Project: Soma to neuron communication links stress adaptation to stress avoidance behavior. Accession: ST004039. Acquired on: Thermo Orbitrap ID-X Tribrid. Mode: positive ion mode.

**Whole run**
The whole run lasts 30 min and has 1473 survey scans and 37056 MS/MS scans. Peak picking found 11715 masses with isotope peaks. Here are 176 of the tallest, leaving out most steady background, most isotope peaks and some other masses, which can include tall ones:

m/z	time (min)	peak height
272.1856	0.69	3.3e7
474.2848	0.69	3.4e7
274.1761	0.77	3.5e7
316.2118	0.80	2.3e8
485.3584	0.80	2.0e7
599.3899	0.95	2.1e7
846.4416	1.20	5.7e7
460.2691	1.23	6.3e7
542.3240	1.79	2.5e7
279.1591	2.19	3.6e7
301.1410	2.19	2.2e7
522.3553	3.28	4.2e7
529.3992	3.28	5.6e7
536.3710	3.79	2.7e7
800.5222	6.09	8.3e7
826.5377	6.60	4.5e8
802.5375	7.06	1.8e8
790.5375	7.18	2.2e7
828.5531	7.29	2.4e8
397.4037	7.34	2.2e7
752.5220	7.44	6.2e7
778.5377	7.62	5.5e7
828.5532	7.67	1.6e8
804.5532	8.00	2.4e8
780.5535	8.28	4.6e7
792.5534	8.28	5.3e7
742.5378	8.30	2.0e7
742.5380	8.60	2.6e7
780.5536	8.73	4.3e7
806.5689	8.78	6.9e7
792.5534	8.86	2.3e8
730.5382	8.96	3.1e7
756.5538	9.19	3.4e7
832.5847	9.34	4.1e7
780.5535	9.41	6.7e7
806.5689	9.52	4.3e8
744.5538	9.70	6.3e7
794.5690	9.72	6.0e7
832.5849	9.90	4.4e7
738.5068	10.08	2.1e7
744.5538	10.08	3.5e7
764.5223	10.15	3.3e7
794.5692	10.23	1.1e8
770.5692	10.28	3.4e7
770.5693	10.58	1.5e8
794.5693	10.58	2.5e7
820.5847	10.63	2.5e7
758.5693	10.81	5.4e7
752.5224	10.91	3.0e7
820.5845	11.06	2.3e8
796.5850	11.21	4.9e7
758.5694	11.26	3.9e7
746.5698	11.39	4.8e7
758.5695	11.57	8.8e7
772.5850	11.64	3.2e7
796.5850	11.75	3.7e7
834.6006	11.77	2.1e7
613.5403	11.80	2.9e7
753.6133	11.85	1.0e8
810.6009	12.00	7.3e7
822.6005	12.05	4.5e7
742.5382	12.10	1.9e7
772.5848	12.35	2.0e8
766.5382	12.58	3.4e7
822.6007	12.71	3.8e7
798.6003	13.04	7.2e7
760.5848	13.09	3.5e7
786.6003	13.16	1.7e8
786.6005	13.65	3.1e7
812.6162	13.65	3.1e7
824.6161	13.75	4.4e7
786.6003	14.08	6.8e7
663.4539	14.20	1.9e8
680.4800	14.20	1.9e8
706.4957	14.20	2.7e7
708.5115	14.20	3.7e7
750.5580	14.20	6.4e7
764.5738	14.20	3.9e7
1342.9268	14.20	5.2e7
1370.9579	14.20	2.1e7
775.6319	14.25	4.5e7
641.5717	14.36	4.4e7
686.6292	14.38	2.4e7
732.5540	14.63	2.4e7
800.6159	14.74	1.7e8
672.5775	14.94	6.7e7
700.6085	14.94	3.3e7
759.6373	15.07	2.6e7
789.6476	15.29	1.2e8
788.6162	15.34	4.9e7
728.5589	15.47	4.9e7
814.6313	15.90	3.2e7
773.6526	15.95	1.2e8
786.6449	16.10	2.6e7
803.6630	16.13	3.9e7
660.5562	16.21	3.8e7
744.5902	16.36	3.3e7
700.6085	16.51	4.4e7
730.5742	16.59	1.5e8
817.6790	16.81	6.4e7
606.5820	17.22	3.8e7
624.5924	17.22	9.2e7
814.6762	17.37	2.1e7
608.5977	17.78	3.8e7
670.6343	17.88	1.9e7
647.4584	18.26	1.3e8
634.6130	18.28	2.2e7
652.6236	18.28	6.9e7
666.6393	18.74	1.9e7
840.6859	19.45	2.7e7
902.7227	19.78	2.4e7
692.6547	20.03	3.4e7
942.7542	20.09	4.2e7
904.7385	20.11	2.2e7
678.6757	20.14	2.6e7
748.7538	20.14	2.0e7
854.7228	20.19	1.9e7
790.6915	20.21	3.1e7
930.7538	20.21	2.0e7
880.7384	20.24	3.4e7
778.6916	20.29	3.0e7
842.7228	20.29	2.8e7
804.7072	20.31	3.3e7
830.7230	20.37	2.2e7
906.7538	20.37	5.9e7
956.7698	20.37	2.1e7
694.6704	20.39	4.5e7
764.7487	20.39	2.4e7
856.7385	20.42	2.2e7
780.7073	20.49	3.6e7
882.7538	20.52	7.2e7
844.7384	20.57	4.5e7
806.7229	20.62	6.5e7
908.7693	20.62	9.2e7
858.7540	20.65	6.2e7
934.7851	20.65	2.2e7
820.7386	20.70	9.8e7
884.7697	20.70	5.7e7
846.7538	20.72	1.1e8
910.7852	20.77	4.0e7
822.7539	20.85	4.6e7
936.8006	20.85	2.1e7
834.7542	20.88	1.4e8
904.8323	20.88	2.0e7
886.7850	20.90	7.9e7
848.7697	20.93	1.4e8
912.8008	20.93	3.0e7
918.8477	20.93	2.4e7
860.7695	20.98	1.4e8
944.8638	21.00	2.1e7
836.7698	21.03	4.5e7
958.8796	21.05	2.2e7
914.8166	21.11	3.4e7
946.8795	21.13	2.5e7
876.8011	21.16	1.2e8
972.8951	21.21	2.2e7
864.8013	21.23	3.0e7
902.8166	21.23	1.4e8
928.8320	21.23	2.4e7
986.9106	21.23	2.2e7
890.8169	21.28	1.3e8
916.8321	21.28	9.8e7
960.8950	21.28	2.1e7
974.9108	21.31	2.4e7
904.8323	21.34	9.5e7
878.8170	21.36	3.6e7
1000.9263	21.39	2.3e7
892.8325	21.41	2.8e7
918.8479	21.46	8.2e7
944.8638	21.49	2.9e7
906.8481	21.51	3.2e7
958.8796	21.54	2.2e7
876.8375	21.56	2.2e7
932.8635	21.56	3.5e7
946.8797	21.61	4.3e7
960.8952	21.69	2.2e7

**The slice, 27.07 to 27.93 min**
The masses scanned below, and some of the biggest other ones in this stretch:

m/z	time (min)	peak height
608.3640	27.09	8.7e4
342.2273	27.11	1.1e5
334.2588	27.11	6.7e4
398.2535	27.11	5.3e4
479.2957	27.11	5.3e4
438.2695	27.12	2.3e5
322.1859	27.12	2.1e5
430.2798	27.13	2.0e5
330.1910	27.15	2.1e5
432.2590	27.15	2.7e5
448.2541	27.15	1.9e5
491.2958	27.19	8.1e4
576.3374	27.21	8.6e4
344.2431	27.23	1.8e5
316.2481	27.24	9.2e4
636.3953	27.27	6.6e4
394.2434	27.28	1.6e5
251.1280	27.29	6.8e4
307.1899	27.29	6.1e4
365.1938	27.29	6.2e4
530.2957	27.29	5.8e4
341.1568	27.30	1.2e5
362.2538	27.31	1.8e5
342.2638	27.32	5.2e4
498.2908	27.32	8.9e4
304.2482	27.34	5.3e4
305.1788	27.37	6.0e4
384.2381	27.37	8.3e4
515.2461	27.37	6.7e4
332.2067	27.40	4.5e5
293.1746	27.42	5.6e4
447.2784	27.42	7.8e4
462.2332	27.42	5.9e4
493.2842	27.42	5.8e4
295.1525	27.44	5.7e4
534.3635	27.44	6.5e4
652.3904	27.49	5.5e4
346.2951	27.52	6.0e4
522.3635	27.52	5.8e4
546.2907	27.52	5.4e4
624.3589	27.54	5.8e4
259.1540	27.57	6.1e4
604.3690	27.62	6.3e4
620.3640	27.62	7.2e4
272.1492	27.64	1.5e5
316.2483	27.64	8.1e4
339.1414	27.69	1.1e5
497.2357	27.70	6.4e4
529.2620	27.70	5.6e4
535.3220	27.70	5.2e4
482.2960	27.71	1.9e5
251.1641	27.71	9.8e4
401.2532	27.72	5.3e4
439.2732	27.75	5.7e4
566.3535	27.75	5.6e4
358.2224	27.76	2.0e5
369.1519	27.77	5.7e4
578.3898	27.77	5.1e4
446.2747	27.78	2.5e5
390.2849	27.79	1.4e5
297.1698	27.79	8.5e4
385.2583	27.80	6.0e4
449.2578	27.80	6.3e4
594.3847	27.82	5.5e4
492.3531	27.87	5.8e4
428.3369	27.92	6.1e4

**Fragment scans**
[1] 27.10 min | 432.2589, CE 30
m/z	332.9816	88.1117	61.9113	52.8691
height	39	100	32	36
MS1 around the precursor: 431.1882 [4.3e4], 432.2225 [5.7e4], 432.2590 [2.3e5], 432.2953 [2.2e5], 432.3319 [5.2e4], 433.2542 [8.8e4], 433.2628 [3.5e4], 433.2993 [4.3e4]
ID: Ion formula probably C21H38NO8+. This scan alone may not settle the call. Much of the strong signal is not assigned to this ion. The spectrum may be mixed.

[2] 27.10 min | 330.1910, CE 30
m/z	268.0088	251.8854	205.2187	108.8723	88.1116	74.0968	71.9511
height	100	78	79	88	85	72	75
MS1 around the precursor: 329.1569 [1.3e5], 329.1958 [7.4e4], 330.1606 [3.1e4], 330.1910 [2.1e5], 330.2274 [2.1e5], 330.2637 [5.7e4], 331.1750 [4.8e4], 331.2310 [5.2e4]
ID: Fragment formulas: 88.1116 C5H14N+, 74.0968 C4H12N+. Ion formula probably C16H28NO6+. Much of the strong signal is not assigned to this ion. The spectrum may be mixed.

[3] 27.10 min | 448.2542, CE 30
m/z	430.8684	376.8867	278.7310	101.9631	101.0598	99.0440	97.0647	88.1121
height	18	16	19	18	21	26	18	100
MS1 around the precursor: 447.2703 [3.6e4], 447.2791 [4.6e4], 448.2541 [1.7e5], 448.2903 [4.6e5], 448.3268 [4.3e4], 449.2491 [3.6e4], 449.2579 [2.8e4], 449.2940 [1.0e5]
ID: Assigned ions: 99.0440 C5H7O2+, 88.1121 C5H14N+. Ion formula probably C21H38NO9+. The spectrum may be mixed.

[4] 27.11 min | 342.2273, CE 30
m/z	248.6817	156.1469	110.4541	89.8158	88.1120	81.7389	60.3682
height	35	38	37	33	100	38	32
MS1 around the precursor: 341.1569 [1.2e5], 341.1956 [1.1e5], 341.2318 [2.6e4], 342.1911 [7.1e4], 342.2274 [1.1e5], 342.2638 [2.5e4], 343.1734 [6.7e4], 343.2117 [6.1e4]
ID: Ion formula probably C18H32NO5+. This scan alone may not settle the call. Much of the strong signal is not assigned to this ion. The spectrum may be mixed.

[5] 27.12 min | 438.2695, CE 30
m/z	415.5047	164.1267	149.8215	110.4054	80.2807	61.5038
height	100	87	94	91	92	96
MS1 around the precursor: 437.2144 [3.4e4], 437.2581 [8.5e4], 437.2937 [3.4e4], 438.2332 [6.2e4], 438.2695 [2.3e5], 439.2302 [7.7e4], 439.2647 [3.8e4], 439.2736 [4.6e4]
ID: Ion formula probably C20H40NO9+. This ion alone may not settle the call. Much of the strong signal is not assigned to this ion.

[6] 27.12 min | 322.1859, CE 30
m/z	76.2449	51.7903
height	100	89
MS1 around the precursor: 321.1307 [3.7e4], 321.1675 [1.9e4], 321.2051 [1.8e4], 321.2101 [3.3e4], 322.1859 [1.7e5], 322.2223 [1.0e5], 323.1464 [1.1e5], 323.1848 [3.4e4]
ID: Ion formula probably C14H28NO7+. This scan alone may not settle the call. Much of the strong signal is not assigned to this ion.

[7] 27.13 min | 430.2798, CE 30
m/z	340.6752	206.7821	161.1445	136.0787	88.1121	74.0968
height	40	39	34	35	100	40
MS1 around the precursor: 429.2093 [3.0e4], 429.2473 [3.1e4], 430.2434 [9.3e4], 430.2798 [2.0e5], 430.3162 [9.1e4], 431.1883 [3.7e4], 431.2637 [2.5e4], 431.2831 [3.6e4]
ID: Ion formula probably C22H40NO7+. This scan alone may not settle the call. Much of the strong signal is not assigned to this ion. The spectrum may be mixed.

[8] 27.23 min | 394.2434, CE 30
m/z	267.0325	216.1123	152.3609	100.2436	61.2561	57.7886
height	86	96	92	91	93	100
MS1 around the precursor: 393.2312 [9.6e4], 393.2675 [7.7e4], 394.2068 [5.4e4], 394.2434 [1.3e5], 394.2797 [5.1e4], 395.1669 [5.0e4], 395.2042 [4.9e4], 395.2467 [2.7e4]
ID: Ion formula probably C18H36NO8+. This ion alone may not settle the call. Much of the strong signal is not assigned to this ion. The spectrum may be mixed.

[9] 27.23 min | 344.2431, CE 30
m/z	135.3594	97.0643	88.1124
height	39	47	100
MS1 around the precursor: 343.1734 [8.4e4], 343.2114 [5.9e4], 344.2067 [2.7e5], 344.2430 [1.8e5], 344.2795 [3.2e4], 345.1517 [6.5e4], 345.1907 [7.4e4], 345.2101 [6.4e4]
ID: Fragments: 97.0643 C6H9O+, 88.1124 C5H14N+. Ion formula probably C18H34NO5+. The spectrum may be mixed.

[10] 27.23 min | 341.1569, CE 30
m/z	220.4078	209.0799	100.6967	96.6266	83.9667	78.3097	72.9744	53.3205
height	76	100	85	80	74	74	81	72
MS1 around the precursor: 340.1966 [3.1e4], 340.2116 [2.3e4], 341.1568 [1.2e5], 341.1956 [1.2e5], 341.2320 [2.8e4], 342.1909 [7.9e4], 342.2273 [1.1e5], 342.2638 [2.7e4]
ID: Ion formula probably C15H26NaO7+. This ion alone may not settle the call. Much of the strong signal is not assigned to this ion. The spectrum may be mixed.

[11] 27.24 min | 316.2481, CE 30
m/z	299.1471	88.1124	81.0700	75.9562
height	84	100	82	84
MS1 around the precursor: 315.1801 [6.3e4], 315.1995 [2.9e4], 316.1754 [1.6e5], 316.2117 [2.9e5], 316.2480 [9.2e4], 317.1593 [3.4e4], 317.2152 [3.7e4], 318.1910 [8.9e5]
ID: Fragments: 88.1124 C5H14N+, 81.0700 C6H9+. The ion is C17H34NO4+.

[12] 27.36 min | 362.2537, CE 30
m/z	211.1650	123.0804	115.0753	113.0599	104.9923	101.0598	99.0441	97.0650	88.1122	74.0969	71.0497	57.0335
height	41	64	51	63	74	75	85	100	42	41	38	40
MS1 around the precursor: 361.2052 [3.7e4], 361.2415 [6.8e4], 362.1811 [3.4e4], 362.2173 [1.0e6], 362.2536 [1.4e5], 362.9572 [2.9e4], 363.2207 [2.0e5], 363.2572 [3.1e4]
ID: Assigned product ions: 101.0598 C5H9O2+, 99.0441 C5H7O2+, 97.0650 C6H9O+. The ion is C18H36NO6+.

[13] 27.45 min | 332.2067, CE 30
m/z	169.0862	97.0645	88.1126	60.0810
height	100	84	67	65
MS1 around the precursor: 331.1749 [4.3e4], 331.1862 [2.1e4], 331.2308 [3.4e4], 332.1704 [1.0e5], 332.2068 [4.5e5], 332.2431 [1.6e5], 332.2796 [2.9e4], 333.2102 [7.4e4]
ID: Fragment formulas: 169.0862 C9H13O3+, 97.0645 C6H9O+, 88.1126 C5H14N+, 60.0810 C3H10N+. The ion is C16H30NO6+.

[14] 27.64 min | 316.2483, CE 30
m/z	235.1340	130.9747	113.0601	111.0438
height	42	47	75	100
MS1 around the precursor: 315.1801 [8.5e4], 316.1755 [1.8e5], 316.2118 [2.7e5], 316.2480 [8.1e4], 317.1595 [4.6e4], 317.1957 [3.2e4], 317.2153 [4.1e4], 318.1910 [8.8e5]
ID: Assigned product ions: 113.0601 C6H9O2+, 111.0438 C6H7O2+. The ion is C17H34NO4+.

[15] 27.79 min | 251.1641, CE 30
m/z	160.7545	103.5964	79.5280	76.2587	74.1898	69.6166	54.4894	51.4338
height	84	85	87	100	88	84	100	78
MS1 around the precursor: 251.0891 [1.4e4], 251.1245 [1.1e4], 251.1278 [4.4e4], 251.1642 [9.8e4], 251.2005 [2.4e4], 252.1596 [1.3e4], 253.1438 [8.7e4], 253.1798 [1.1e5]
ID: Ion formula probably C15H23O3+. This scan alone may not settle the call. Much of the strong signal is not assigned to this ion.

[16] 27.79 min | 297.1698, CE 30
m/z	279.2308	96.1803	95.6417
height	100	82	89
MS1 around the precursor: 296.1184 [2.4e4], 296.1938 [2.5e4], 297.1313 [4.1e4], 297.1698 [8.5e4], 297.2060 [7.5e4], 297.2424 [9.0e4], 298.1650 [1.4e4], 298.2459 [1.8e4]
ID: Ion formula probably C16H25O5+. This ion alone may not settle the call. Much of the strong signal is not assigned to this ion. The spectrum may be mixed.

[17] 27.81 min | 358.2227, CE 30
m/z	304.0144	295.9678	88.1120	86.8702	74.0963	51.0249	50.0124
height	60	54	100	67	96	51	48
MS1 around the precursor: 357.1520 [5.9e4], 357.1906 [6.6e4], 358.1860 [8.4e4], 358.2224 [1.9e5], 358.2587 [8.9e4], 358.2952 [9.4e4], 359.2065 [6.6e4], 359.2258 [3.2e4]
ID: Ion formula probably C18H32NO6+. This scan alone may not settle the call. Much of the strong signal is not assigned to this ion. The spectrum may be mixed.

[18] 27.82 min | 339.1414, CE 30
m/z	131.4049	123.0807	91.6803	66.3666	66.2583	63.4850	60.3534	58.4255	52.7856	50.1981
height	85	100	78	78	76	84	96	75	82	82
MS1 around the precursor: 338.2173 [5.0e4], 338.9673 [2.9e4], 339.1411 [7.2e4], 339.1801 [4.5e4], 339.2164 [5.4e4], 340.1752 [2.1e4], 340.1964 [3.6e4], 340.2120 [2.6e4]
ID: The ion is C15H24NaO7+. This ion alone may not settle the call. Much of the strong signal is not assigned to this ion. The spectrum may be mixed.

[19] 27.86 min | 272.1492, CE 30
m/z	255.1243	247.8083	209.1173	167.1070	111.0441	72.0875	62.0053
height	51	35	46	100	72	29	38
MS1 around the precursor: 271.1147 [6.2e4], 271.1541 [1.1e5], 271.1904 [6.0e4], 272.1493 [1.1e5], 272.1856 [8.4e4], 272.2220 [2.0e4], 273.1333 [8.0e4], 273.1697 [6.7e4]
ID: Fragment formulas: 167.1070 C10H15O2+, 111.0441 C6H7O2+. Ion formula probably C13H22NO5+. The spectrum may be mixed.

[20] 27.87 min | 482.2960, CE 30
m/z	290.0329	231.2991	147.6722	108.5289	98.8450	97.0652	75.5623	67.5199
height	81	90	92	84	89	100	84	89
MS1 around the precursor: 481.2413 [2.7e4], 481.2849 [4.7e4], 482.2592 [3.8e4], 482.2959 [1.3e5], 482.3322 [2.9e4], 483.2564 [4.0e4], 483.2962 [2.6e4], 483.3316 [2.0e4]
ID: Ion formula probably C22H44NO10+. This ion alone may not settle the call. Much of the strong signal is not assigned to this ion.

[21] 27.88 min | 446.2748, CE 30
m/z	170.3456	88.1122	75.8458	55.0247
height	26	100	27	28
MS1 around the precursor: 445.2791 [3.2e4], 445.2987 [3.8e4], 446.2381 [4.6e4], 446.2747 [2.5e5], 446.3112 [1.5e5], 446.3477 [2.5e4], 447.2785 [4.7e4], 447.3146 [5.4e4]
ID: Ion formula probably C22H40NO8+. This ion alone may not settle the call.

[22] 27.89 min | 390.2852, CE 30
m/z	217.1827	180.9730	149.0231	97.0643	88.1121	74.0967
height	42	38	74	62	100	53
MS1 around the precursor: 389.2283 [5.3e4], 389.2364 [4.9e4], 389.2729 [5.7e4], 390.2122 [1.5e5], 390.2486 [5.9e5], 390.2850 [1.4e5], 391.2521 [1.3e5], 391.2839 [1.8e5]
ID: Ion formula probably C20H40NO6+. This scan alone may not settle the call. The spectrum may be mixed.

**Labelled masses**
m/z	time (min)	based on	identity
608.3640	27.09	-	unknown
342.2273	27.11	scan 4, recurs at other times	tentatively C18H32NO5+ (the spectrum may be mixed) (perhaps background, or a peak's tail)
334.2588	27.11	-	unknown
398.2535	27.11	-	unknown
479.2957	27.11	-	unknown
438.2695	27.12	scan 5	tentatively C20H40NO9+ (the spectrum may be mixed)
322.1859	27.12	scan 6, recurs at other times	tentatively C14H28NO7+ (the spectrum may be mixed) (perhaps background, or a peak's tail)
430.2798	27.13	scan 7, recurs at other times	tentatively C22H40NO7+ (the spectrum may be mixed) (perhaps background, or a peak's tail)
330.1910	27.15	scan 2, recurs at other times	tentatively C16H28NO6+ (the spectrum may be mixed) (perhaps background, or a peak's tail)
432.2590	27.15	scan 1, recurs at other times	tentatively C21H38NO8+ (the spectrum may be mixed) (perhaps background, or a peak's tail)
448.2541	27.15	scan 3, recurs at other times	tentatively C21H38NO9+ (the spectrum may be mixed) (perhaps background, or a peak's tail)
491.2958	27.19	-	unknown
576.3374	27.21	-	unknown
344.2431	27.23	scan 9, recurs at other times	tentatively C18H34NO5+ (the spectrum may be mixed) (perhaps background, or a peak's tail)
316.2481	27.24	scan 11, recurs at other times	C17H34NO4+ (perhaps background, or a peak's tail)
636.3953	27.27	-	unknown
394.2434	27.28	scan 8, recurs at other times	tentatively C18H36NO8+ (the spectrum may be mixed) (perhaps background, or a peak's tail)
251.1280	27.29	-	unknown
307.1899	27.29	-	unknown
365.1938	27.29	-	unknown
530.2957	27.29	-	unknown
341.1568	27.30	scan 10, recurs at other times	tentatively C15H26NaO7+ (the spectrum may be mixed) (perhaps background, or a peak's tail)
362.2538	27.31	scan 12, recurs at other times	C18H36NO6+ (perhaps background, or a peak's tail)
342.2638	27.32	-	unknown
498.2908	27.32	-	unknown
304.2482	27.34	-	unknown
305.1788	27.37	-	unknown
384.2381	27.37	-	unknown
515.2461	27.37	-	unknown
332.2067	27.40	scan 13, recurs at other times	C16H30NO6+ (perhaps background, or a peak's tail)
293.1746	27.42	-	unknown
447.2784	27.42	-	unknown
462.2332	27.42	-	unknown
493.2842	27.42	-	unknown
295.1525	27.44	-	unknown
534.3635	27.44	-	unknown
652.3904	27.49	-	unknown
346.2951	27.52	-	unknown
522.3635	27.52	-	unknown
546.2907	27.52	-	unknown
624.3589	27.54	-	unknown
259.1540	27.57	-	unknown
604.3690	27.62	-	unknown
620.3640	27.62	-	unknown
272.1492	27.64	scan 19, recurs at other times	tentatively C13H22NO5+ (the spectrum may be mixed) (perhaps background, or a peak's tail)
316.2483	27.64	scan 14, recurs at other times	C17H34NO4+ (perhaps background, or a peak's tail)
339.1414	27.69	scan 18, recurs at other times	probably C15H24NaO7+ (the spectrum may be mixed) (perhaps background, or a peak's tail)
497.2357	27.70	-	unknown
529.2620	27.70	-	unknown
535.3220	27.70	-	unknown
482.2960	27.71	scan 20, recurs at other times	tentatively C22H44NO10+ (the spectrum may be mixed) (perhaps background, or a peak's tail)
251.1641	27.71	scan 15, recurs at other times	tentatively C15H23O3+ (the spectrum may be mixed) (perhaps background, or a peak's tail)
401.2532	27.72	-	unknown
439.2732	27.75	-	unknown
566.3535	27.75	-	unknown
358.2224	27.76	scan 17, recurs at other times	tentatively C18H32NO6+ (the spectrum may be mixed) (perhaps background, or a peak's tail)
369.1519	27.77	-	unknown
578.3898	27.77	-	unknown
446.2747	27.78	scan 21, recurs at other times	tentatively C22H40NO8+ (perhaps background, or a peak's tail)
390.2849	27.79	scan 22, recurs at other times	tentatively C20H40NO6+ (the spectrum may be mixed) (perhaps background, or a peak's tail)
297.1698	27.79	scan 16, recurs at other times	tentatively C16H25O5+ (the spectrum may be mixed) (perhaps background, or a peak's tail)
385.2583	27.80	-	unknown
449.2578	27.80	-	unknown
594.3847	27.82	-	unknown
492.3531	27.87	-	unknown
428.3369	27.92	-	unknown